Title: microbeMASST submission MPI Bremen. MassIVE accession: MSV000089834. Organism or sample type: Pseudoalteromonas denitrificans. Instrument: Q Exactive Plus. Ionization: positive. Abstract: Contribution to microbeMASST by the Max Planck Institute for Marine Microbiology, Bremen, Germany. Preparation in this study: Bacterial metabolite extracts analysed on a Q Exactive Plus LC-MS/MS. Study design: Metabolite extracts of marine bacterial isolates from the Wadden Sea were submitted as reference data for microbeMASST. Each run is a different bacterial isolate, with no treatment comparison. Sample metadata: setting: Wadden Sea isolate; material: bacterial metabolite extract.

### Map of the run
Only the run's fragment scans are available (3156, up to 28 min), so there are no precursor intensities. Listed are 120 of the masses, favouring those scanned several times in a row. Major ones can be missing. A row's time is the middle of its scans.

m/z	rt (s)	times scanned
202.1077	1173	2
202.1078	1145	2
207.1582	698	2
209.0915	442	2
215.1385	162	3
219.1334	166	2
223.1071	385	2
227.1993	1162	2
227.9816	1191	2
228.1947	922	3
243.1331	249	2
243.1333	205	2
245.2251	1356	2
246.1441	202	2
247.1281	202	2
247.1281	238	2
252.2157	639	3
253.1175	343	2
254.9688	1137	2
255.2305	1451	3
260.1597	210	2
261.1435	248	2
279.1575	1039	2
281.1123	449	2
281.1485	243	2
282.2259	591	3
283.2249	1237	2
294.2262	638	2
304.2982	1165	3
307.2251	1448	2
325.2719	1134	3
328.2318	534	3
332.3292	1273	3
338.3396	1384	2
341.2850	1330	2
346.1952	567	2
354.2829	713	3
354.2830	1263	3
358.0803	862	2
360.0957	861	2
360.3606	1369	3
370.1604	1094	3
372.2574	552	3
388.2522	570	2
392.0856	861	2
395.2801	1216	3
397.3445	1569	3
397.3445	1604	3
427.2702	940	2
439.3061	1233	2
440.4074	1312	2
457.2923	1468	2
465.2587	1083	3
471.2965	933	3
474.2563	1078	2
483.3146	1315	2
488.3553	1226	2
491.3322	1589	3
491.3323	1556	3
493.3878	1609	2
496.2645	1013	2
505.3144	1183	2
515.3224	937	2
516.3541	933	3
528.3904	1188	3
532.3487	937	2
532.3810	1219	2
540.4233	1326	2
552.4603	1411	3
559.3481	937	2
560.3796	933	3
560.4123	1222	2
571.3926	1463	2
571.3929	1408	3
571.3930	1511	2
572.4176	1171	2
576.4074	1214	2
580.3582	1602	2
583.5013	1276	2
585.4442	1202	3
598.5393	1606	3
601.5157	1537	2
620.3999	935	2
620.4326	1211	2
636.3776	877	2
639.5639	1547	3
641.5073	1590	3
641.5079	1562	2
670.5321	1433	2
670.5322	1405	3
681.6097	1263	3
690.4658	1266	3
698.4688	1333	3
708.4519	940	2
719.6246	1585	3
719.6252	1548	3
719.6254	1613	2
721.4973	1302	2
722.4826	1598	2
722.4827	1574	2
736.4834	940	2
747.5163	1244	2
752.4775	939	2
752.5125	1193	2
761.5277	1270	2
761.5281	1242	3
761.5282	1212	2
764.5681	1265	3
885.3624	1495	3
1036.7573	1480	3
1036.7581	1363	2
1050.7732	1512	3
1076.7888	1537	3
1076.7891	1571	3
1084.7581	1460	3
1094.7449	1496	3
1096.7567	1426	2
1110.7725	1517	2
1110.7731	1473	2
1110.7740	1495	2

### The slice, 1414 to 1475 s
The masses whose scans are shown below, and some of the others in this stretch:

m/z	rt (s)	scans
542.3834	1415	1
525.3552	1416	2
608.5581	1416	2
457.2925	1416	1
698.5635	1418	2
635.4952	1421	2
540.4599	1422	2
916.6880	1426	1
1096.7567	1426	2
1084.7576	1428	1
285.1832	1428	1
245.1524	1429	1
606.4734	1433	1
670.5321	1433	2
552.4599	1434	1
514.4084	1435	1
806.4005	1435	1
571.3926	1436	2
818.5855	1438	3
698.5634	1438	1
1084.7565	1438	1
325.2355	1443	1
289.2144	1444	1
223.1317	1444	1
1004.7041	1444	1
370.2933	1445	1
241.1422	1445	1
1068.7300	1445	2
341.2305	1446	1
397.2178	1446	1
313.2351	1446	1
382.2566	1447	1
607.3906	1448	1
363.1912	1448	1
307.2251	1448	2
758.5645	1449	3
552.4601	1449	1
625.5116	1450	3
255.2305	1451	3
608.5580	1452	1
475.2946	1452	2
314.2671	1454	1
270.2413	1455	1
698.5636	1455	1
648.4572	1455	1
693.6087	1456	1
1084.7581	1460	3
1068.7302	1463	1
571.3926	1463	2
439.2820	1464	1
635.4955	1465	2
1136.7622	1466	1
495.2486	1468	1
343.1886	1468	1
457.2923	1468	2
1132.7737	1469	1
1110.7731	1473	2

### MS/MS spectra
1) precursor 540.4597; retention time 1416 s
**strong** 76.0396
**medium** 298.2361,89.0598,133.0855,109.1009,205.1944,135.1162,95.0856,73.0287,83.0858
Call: [M+H]+ of C32H61NO5; a weak lead is CC(C)CCCCCCCCCCCC(=O)OC(CCCCCCCCCC(C)C)CC(=O)NCC(=O)O or something close to it. Likely class: Carboxylic acids and derivatives.
Peaks:
73.0287: C3H5O2+
76.0396: C2H6NO2+
83.0858: C6H11+
95.0856: C7H11+
109.1009: C8H13+
135.1162: C10H15+
205.1944: C15H25+
298.2361: C17H32NO3+
Structure candidates for C32H61NO5 [M+H]+, most likely first:
CC(C)CCCCCCCCCCCC(=O)OC(CCCCCCCCCC(C)C)CC(=O)NCC(=O)O: 0.36
2-(8-pentadecanoyloxypentadecanoylamino)acetic acid, CCCCCCCCCCCCCCC(=O)OC(CCCCCCC)CCCCCCC(=O)NCC(=O)O: 0.06
CC(C)CCCCCCCCCCC(=O)OC(CCCCCCCCCCC(C)C)CC(=O)NCC(=O)O: 0.04
other: 0.54

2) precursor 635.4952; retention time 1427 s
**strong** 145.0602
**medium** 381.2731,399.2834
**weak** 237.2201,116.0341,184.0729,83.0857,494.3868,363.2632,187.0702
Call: Tentative composition C37H67N2O6+.
Peaks:
116.0341: C4H6NO3+
145.0602: C5H9N2O3+
237.2201: C16H29O+
381.2731: C21H37N2O4+
399.2834: C21H39N2O5+

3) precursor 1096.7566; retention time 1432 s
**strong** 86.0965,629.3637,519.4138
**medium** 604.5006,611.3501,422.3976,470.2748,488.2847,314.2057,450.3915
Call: By mass alone: 86.0965 C5H12N+. Possible markers: 86.0965 (leucine or isoleucine immonium).

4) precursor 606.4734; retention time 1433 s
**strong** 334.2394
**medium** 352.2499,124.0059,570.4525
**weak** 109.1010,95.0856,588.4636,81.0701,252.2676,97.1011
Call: C33H68NO6S+; most likely C33H67NO6S as [M+H]+. No structure assigned. Likely class: Fatty Acyls.
Peaks:
81.0701: C6H9+
95.0856: C7H11+
109.1010: C8H13+
124.0059: C2H6NO3S+
252.2676: C17H34N+
334.2394: C17H36NO3S+
352.2499: C17H38NO4S+
570.4525: C33H64NO4S+ loss of 2 H2O
588.4636: C33H66NO5S+ loss of H2O
Structure candidates for C33H67NO6S [M+H]+, most likely first:
CC(C)CCCCCCCCCCCC(O)C(=O)NC(CS(=O)(=O)O)C(O)CCCCCCCCCCCC(C)C (in silico): 0.07
CCCCCCCCCCCCCCC(O)C(=O)NC(CS(=O)(=O)O)C(O)CCCCCCCCCCCCCC: 0.04
other: 0.89

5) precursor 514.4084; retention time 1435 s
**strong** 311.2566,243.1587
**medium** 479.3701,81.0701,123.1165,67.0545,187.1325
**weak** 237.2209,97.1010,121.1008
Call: Tentative composition C29H56NO6+.
Peaks:
67.0545: C5H7+
81.0701: C6H9+
97.1010: C7H13+
121.1008: C9H13+
123.1165: C9H15+
187.1325: C10H19O3+
237.2209: C16H29O+
243.1587: C13H23O4+
311.2566: C19H35O3+
479.3701: C29H51O5+ loss of H2O + NH3

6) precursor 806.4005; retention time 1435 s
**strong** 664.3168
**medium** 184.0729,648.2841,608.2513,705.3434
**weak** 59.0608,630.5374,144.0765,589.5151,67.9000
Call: By mass alone: 144.0765 C5H10N3O2+, 59.0608 C2H7N2+.

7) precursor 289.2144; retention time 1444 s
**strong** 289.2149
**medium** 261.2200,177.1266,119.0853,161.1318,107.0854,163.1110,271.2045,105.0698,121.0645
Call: Ion formula C19H29O2+; adduct and structure open.
Peaks:
105.0698: C8H9+ loss of C11H20O2
107.0854: C8H11+ loss of C11H18O2
119.0853: C9H11+ loss of C10H18O2
121.0645: C8H9O+ loss of C11H20O
161.1318: C12H17+ loss of C7H12O2
163.1110: C11H15O+ loss of C8H14O
177.1266: C12H17O+ loss of C7H12O
261.2200: C18H29O+ loss of CO
271.2045: C19H27O+ loss of H2O
289.2149: precursor

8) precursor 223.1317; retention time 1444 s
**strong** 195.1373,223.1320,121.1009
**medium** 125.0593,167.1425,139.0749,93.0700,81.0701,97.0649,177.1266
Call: Ion formula C13H19O3+; adduct and structure open.
Peaks:
81.0701: C6H9+ loss of C7H10O3
93.0700: C7H9+ loss of C6H10O3
97.0649: C6H9O+ loss of C7H10O2
121.1009: C9H13+ loss of C4H6O3
125.0593: C7H9O2+ loss of C6H10O
139.0749: C8H11O2+ loss of C5H8O
167.1425: C11H19O+ loss of C2O2
177.1266: C12H17O+ loss of CH2O2
195.1373: C12H19O2+ loss of CO
223.1320: precursor

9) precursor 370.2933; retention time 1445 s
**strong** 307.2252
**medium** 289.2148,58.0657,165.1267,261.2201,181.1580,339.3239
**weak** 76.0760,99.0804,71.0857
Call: Ion formula C21H40NO4+; adduct and structure open.
Peaks:
71.0857: C5H11+
99.0804: C6H11O+
165.1267: C11H17O+
181.1580: C12H21O+ loss of C9H19NO3
261.2201: C18H29O+
289.2148: C19H29O2+
307.2252: C19H31O3+

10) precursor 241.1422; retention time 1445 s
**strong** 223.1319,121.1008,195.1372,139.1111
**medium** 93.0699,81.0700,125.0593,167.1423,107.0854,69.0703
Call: C13H21O4+; most likely C13H20O4 as [M+H]+. No structure assigned.
Peaks:
69.0703: C5H9+ loss of C8H12O4
81.0700: C6H9+ loss of C7H12O4
93.0699: C7H9+ loss of C6H12O4
107.0854: C8H11+ loss of C5H10O4
121.1008: C9H13+ loss of C4H8O4
125.0593: C7H9O2+ loss of C6H12O2
139.1111: C9H15O+ loss of C4H6O3
167.1423: C11H19O+ loss of C2H2O3
195.1372: C12H19O2+ loss of CH2O2
223.1319: C13H19O3+ loss of H2O

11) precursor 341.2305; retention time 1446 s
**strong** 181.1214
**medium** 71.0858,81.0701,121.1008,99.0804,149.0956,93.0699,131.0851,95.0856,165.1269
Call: C19H33O5+; most likely C19H32O5 as [M+H]+. No structure assigned.
Peaks:
71.0858: C5H11+
81.0701: C6H9+
93.0699: C7H9+
95.0856: C7H11+
99.0804: C6H11O+
121.1008: C9H13+
131.0851: C10H11+
149.0956: C10H13O+ loss of C9H20O4
165.1269: C11H17O+ loss of C8H16O4
181.1214: C11H17O2+ loss of C8H16O3

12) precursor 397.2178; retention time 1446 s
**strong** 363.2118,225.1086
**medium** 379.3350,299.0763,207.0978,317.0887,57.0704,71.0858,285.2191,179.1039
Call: C19H34NaO7+; most likely C19H34O7 as [M+Na]+. No structure assigned.

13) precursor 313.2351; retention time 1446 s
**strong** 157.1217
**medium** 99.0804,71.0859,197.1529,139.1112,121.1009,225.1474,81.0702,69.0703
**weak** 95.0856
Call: Ion formula C18H33O4+; adduct and structure open.
Peaks:
69.0703: C5H9+
71.0859: C5H11+
81.0702: C6H9+
95.0856: C7H11+
99.0804: C6H11O+
121.1009: C9H13+ loss of C9H20O4
139.1112: C9H15O+ loss of C9H18O3
157.1217: C9H17O2+ loss of C9H16O2
197.1529: C12H21O2+ loss of C6H12O2
225.1474: C13H21O3+ loss of C5H12O

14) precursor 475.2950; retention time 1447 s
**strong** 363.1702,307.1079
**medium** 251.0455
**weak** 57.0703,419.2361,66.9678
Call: [M+H]+ of C28H43O4P; best candidate, uncertain: bis(2,4-ditert-butylphenyl) hydrogen phosphate, CC(C)(C)c1ccc(OP(=O)(O)Oc2ccc(C(C)(C)C)cc2C(C)(C)C)c(C(C)(C)C)c1. Likely class: Organic phosphoric acids and derivatives.
Peaks:
57.0703: C4H9+
251.0455: C12H12O4P+
307.1079: C16H20O4P+ loss of C12H24
363.1702: C20H28O4P+ loss of C8H16
Structure candidates for C28H43O4P [M+H]+, most likely first:
bis(2,4-ditert-butylphenyl) hydrogen phosphate, CC(C)(C)c1ccc(OP(=O)(O)Oc2ccc(C(C)(C)C)cc2C(C)(C)C)c(C(C)(C)C)c1: 0.59
other: 0.41

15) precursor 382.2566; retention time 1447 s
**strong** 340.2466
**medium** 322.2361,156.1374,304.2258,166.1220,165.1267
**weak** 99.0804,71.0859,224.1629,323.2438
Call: Ion formula C21H36NO5+; adduct and structure open.
Peaks:
71.0859: C5H11+
99.0804: C6H11O+
156.1374: C9H18NO+
165.1267: C11H17O+
166.1220: C10H16NO+
304.2258: C19H30NO2+ loss of C2H6O3
322.2361: C19H32NO3+ loss of C2H4O2
340.2466: C19H34NO4+ loss of C2H2O

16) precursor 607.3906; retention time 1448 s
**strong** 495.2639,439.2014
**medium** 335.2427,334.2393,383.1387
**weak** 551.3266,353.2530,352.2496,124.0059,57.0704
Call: C38H56O4P+; most likely C38H55O4P as [M+H]+. No structure assigned.
Peaks:
383.1387: C22H24O4P+
439.2014: C26H32O4P+ loss of C12H24
495.2639: C30H40O4P+ loss of C8H16
551.3266: C34H48O4P+ loss of C4H8
Structure candidates for C38H55O4P [M+H]+, most likely first:
CC(C)(C)c1ccc(OP(=O)(Oc2ccc(C(C)(C)C)cc2C(C)(C)C)Oc2ccc(C(C)(C)C)cc2C(C)(C)C)cc1 (in silico): 0.16
(2-tert-butylphenyl) bis(2,4-ditert-butylphenyl) phosphate, CC(C)(C)c1ccc(OP(=O)(Oc2ccccc2C(C)(C)C)Oc2ccc(C(C)(C)C)cc2C(C)(C)C)c(C(C)(C)C)c1: 0.04
other: 0.80

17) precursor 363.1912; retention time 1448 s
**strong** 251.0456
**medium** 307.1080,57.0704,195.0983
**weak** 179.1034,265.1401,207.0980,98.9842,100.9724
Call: Ion formula C19H32KO4+; adduct and structure open. Another ion of the same compound would help confirm this. Much of the strong signal is not assigned to this ion.

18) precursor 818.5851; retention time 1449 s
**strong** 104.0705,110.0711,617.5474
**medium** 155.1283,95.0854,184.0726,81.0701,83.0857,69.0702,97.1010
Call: By mass alone: 155.1283 C7H15N4+, 110.0711 C5H8N3+, 104.0705 C4H10NO2+, 97.1010 C7H13+, 95.0854 C7H11+, 83.0857 C6H11+, 81.0701 C6H9+, 69.0702 C5H9+. Possible markers: 110.0711 (histidine immonium).

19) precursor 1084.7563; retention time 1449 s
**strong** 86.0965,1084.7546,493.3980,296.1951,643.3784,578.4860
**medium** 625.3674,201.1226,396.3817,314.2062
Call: By mass alone: 86.0965 C5H12N+. Possible markers: 86.0965 (leucine or isoleucine immonium).

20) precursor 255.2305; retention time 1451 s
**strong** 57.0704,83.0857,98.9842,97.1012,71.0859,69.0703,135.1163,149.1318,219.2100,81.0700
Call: Ion formula C16H31O2+; adduct and structure open.
Peaks:
57.0704: C4H9+ loss of C12H22O2
69.0703: C5H9+ loss of C11H22O2
71.0859: C5H11+ loss of C11H20O2
81.0700: C6H9+ loss of C10H22O2
83.0857: C6H11+ loss of C10H20O2
97.1012: C7H13+ loss of C9H18O2
135.1163: C10H15+
219.2100: C16H27+ loss of 2 H2O

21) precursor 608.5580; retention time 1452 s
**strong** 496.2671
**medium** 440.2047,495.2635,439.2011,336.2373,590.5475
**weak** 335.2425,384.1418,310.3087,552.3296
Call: Tentative composition C38H74NO4+. Much of the strong signal is not assigned to this ion.

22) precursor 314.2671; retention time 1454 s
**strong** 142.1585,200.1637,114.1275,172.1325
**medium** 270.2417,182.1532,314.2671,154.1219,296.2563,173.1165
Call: Tentative composition C18H36NO3+.
Peaks:
114.1275: C7H16N+
142.1585: C9H20N+ loss of C9H16O3
154.1219: C9H16NO+ loss of C9H20O2
172.1325: C9H18NO2+ loss of C9H18O
173.1165: C9H17O3+ loss of C9H19N
182.1532: C11H20NO+ loss of C7H16O2
200.1637: C11H22NO2+ loss of C7H14O
270.2417: C16H32NO2+ loss of C2H4O
314.2671: precursor

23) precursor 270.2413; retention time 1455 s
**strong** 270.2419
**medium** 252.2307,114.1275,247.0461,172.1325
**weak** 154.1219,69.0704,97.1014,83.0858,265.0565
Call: Ion formula C16H32NO2+; adduct and structure open.
Peaks:
69.0704: C5H9+
83.0858: C6H11+ loss of C10H21NO2
97.1014: C7H13+ loss of C9H19NO2
114.1275: C7H16N+ loss of C9H16O2
154.1219: C9H16NO+ loss of C7H16O
172.1325: C9H18NO2+ loss of C7H14
252.2307: C16H30NO+ loss of H2O
270.2419: precursor

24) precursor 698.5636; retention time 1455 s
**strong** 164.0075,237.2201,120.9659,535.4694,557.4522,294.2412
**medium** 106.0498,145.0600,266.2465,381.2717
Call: Tentative composition C39H76N3O7+. This scan alone may not settle the call.
Peaks:
106.0498: C3H8NO3+
145.0600: C5H9N2O3+
237.2201: C16H29O+
266.2465: C17H32NO+
294.2412: C18H32NO2+
557.4522: C31H61N2O6+ loss of C8H15NO

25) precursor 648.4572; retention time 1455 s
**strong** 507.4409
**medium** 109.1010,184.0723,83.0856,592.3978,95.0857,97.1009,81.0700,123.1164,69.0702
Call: Ion formula C34H67NO8P+; adduct and structure open. Likely class: Glycerophospholipids.
Peaks:
69.0702: C5H9+
81.0700: C6H9+
83.0856: C6H11+
95.0857: C7H11+
97.1009: C7H13+
109.1010: C8H13+
123.1164: C9H15+
184.0723: C5H15NO4P+
507.4409: C32H59O4+ loss of C2H8NO4P
592.3978: C30H59NO8P+ loss of C4H8

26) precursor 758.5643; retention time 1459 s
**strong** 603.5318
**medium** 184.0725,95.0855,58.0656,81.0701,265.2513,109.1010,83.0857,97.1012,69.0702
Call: C42H81NO8P+; most likely C42H80NO8P as [M+H]+. No structure assigned. Likely class: Glycerophospholipids.
Peaks:
58.0656: C3H8N+
69.0702: C5H9+
81.0701: C6H9+
83.0857: C6H11+
95.0855: C7H11+
97.1012: C7H13+
109.1010: C8H13+
184.0725: C5H15NO4P+
265.2513: C18H33O+
603.5318: C39H71O4+ loss of C3H10NO4P

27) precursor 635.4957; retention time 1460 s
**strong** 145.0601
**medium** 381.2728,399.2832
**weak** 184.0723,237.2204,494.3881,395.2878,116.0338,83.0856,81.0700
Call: Tentative composition C37H67N2O6+.
Peaks:
116.0338: C4H6NO3+
145.0601: C5H9N2O3+
237.2204: C16H29O+
381.2728: C21H37N2O4+
399.2832: C21H39N2O5+

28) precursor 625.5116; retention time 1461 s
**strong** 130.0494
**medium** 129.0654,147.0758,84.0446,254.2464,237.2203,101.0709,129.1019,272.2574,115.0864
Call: C36H69N2O6+; most likely C36H68N2O6 as [M+H]+. No structure assigned. Likely class: Carboxylic acids and derivatives.
Peaks:
84.0446: C4H6NO+
101.0709: C4H9N2O+
115.0864: C5H11N2O+
129.0654: C5H9N2O2+
129.1019: C6H13N2O+
130.0494: C5H8NO3+
147.0758: C5H11N2O3+
237.2203: C16H29O+
254.2464: C16H32NO+
272.2574: C16H34NO2+
Structure candidates for C36H68N2O6 [M+H]+, most likely first:
CC(C)CCCCCCCCCCCC(=O)OC(CCCCCCCCCCC(C)C)CC(=O)NC(CCC(N)=O)C(=O)O (in silico): 0.11
CCCCCCCCCCCCCC(CC(=O)NC(CCC(N)=O)C(=O)O)OC(=O)CCCCCCCCCCCC(C)C (in silico): 0.04
other: 0.85

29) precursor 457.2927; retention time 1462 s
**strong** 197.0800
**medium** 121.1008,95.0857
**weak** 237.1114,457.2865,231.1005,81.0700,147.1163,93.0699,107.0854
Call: Level 4: C28H41O5+.
Peaks:
81.0700: C6H9+
93.0699: C7H9+
95.0857: C7H11+
107.0854: C8H11+
121.1008: C9H13+
147.1163: C11H15+
197.0800: C10H13O4+
231.1005: C14H15O3+
237.1114: C13H17O4+

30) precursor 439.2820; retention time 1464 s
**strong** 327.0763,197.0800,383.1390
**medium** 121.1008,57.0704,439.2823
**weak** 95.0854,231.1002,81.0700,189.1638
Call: By mass alone: 121.1008 C9H13+, 95.0854 C7H11+, 81.0700 C6H9+, 57.0704 C4H9+.

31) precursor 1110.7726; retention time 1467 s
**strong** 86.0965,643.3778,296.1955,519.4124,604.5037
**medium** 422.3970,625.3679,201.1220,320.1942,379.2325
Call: By mass alone: 86.0965 C5H12N+. Possible markers: 86.0965 (leucine or isoleucine immonium).

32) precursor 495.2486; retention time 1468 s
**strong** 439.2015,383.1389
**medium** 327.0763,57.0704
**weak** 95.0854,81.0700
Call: By mass alone: 57.0704 C4H9+. Ranked ion formulas (unconfirmed): C25H39N2O6S+, score 0.12.

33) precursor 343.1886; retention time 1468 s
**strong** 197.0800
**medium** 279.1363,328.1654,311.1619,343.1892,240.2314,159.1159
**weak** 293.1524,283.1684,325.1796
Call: Ion formula C21H27O4+; adduct and structure open.
Peaks:
159.1159: C12H15+ loss of C9H12O4
197.0800: C10H13O4+ loss of C11H14
279.1363: C19H19O2+
283.1684: C19H23O2+ loss of C2H4O2
293.1524: C20H21O2+
325.1796: C21H25O3+ loss of H2O
328.1654: C20H24O4+•
343.1892: precursor

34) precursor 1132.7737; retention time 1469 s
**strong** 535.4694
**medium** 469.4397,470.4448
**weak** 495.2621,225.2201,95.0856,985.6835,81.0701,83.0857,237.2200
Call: By mass alone: 95.0856 C7H11+, 83.0857 C6H11+, 81.0701 C6H9+.

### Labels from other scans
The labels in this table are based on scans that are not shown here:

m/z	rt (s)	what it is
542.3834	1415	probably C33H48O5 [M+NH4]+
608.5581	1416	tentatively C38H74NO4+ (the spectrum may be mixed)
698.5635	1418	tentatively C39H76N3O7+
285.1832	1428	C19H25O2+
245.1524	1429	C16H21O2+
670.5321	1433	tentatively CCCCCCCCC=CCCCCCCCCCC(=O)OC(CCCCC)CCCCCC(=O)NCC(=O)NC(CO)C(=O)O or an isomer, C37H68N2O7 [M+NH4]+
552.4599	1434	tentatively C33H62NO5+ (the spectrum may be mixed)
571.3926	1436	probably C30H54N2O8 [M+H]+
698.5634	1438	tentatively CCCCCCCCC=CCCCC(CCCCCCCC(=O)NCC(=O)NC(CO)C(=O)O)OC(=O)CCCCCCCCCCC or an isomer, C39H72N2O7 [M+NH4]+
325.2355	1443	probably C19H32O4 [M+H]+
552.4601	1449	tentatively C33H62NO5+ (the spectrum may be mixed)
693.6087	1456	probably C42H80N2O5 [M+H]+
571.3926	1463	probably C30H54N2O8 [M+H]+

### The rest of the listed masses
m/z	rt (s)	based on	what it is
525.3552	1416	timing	probably [M+H]+ of the molecule that gives 542.3834 (C33H48O5)
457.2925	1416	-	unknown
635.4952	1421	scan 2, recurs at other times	tentatively C37H67N2O6+ (perhaps background, or a peak's tail)
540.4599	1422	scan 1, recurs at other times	tentatively CC(C)CCCCCCCCCCCC(=O)OC(CCCCCCCCCC(C)C)CC(=O)NCC(=O)O or an isomer, C32H61NO5 [M+H]+ (perhaps background, or a peak's tail)
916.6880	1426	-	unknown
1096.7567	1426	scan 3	unknown
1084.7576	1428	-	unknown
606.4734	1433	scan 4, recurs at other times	probably C33H67NO6S [M+H]+ (perhaps background, or a peak's tail)
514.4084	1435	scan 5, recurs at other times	tentatively C29H56NO6+ (perhaps background, or a peak's tail)
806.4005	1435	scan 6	unknown
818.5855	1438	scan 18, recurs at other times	unknown (perhaps background, or a peak's tail)
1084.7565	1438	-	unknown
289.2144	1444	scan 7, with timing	probably [M+H-2H2O]+ of the molecule that gives 325.2355 (C19H32O4)
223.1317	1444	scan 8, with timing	probably [M+H-H2O]+ of the molecule that gives 241.1422 (C13H20O4)
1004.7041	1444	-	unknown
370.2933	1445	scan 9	C21H40NO4+
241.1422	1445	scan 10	probably C13H20O4 [M+H]+
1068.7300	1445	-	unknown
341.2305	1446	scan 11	probably C19H32O5 [M+H]+
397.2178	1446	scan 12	probably C19H34O7 [M+Na]+
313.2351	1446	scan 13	C18H33O4+
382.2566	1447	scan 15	C21H36NO5+
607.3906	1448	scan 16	probably C38H55O4P [M+H]+
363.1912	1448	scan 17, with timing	probably [M+K]+ of the molecule that gives 325.2355 (C19H32O4)
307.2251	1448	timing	probably [M+H-H2O]+ of the molecule that gives 325.2355 (C19H32O4)
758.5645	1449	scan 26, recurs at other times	probably C42H80NO8P [M+H]+ (perhaps background, or a peak's tail)
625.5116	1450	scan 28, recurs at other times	probably C36H68N2O6 [M+H]+ (perhaps background, or a peak's tail)
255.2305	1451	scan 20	C16H31O2+
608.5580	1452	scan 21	tentatively C38H74NO4+ (the spectrum may be mixed)
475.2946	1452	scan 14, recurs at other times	tentatively bis(2,4-ditert-butylphenyl) hydrogen phosphate, C28H43O4P [M+H]+, usually a lab contaminant (perhaps background, or a peak's tail)
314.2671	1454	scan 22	tentatively C18H36NO3+
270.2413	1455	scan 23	C16H32NO2+
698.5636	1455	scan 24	tentatively C39H76N3O7+
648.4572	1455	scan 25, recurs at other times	C34H67NO8P+ (perhaps background, or a peak's tail)
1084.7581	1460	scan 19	unknown
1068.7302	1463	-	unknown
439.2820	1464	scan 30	unknown
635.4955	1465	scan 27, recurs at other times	tentatively C37H67N2O6+ (perhaps background, or a peak's tail)
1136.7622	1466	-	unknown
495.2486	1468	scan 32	unknown
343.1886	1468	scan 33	C21H27O4+
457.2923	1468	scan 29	C28H41O5+
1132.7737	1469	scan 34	unknown
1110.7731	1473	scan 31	unknown

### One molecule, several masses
- At 1415 s, 2 masses probably come from one molecule, C33H48O5: 542.3834 [M+NH4]+ and 525.3552 [M+H]+.
- At 1443 s, 4 masses probably come from one molecule, C19H32O4: 325.2355 [M+H]+, 363.1912 [M+K]+, 307.2251 [M+H-H2O]+ and 289.2144 [M+H-2H2O]+.
- At 1445 s, 2 masses probably come from one molecule, C13H20O4: 241.1422 [M+H]+ and 223.1317 [M+H-H2O]+.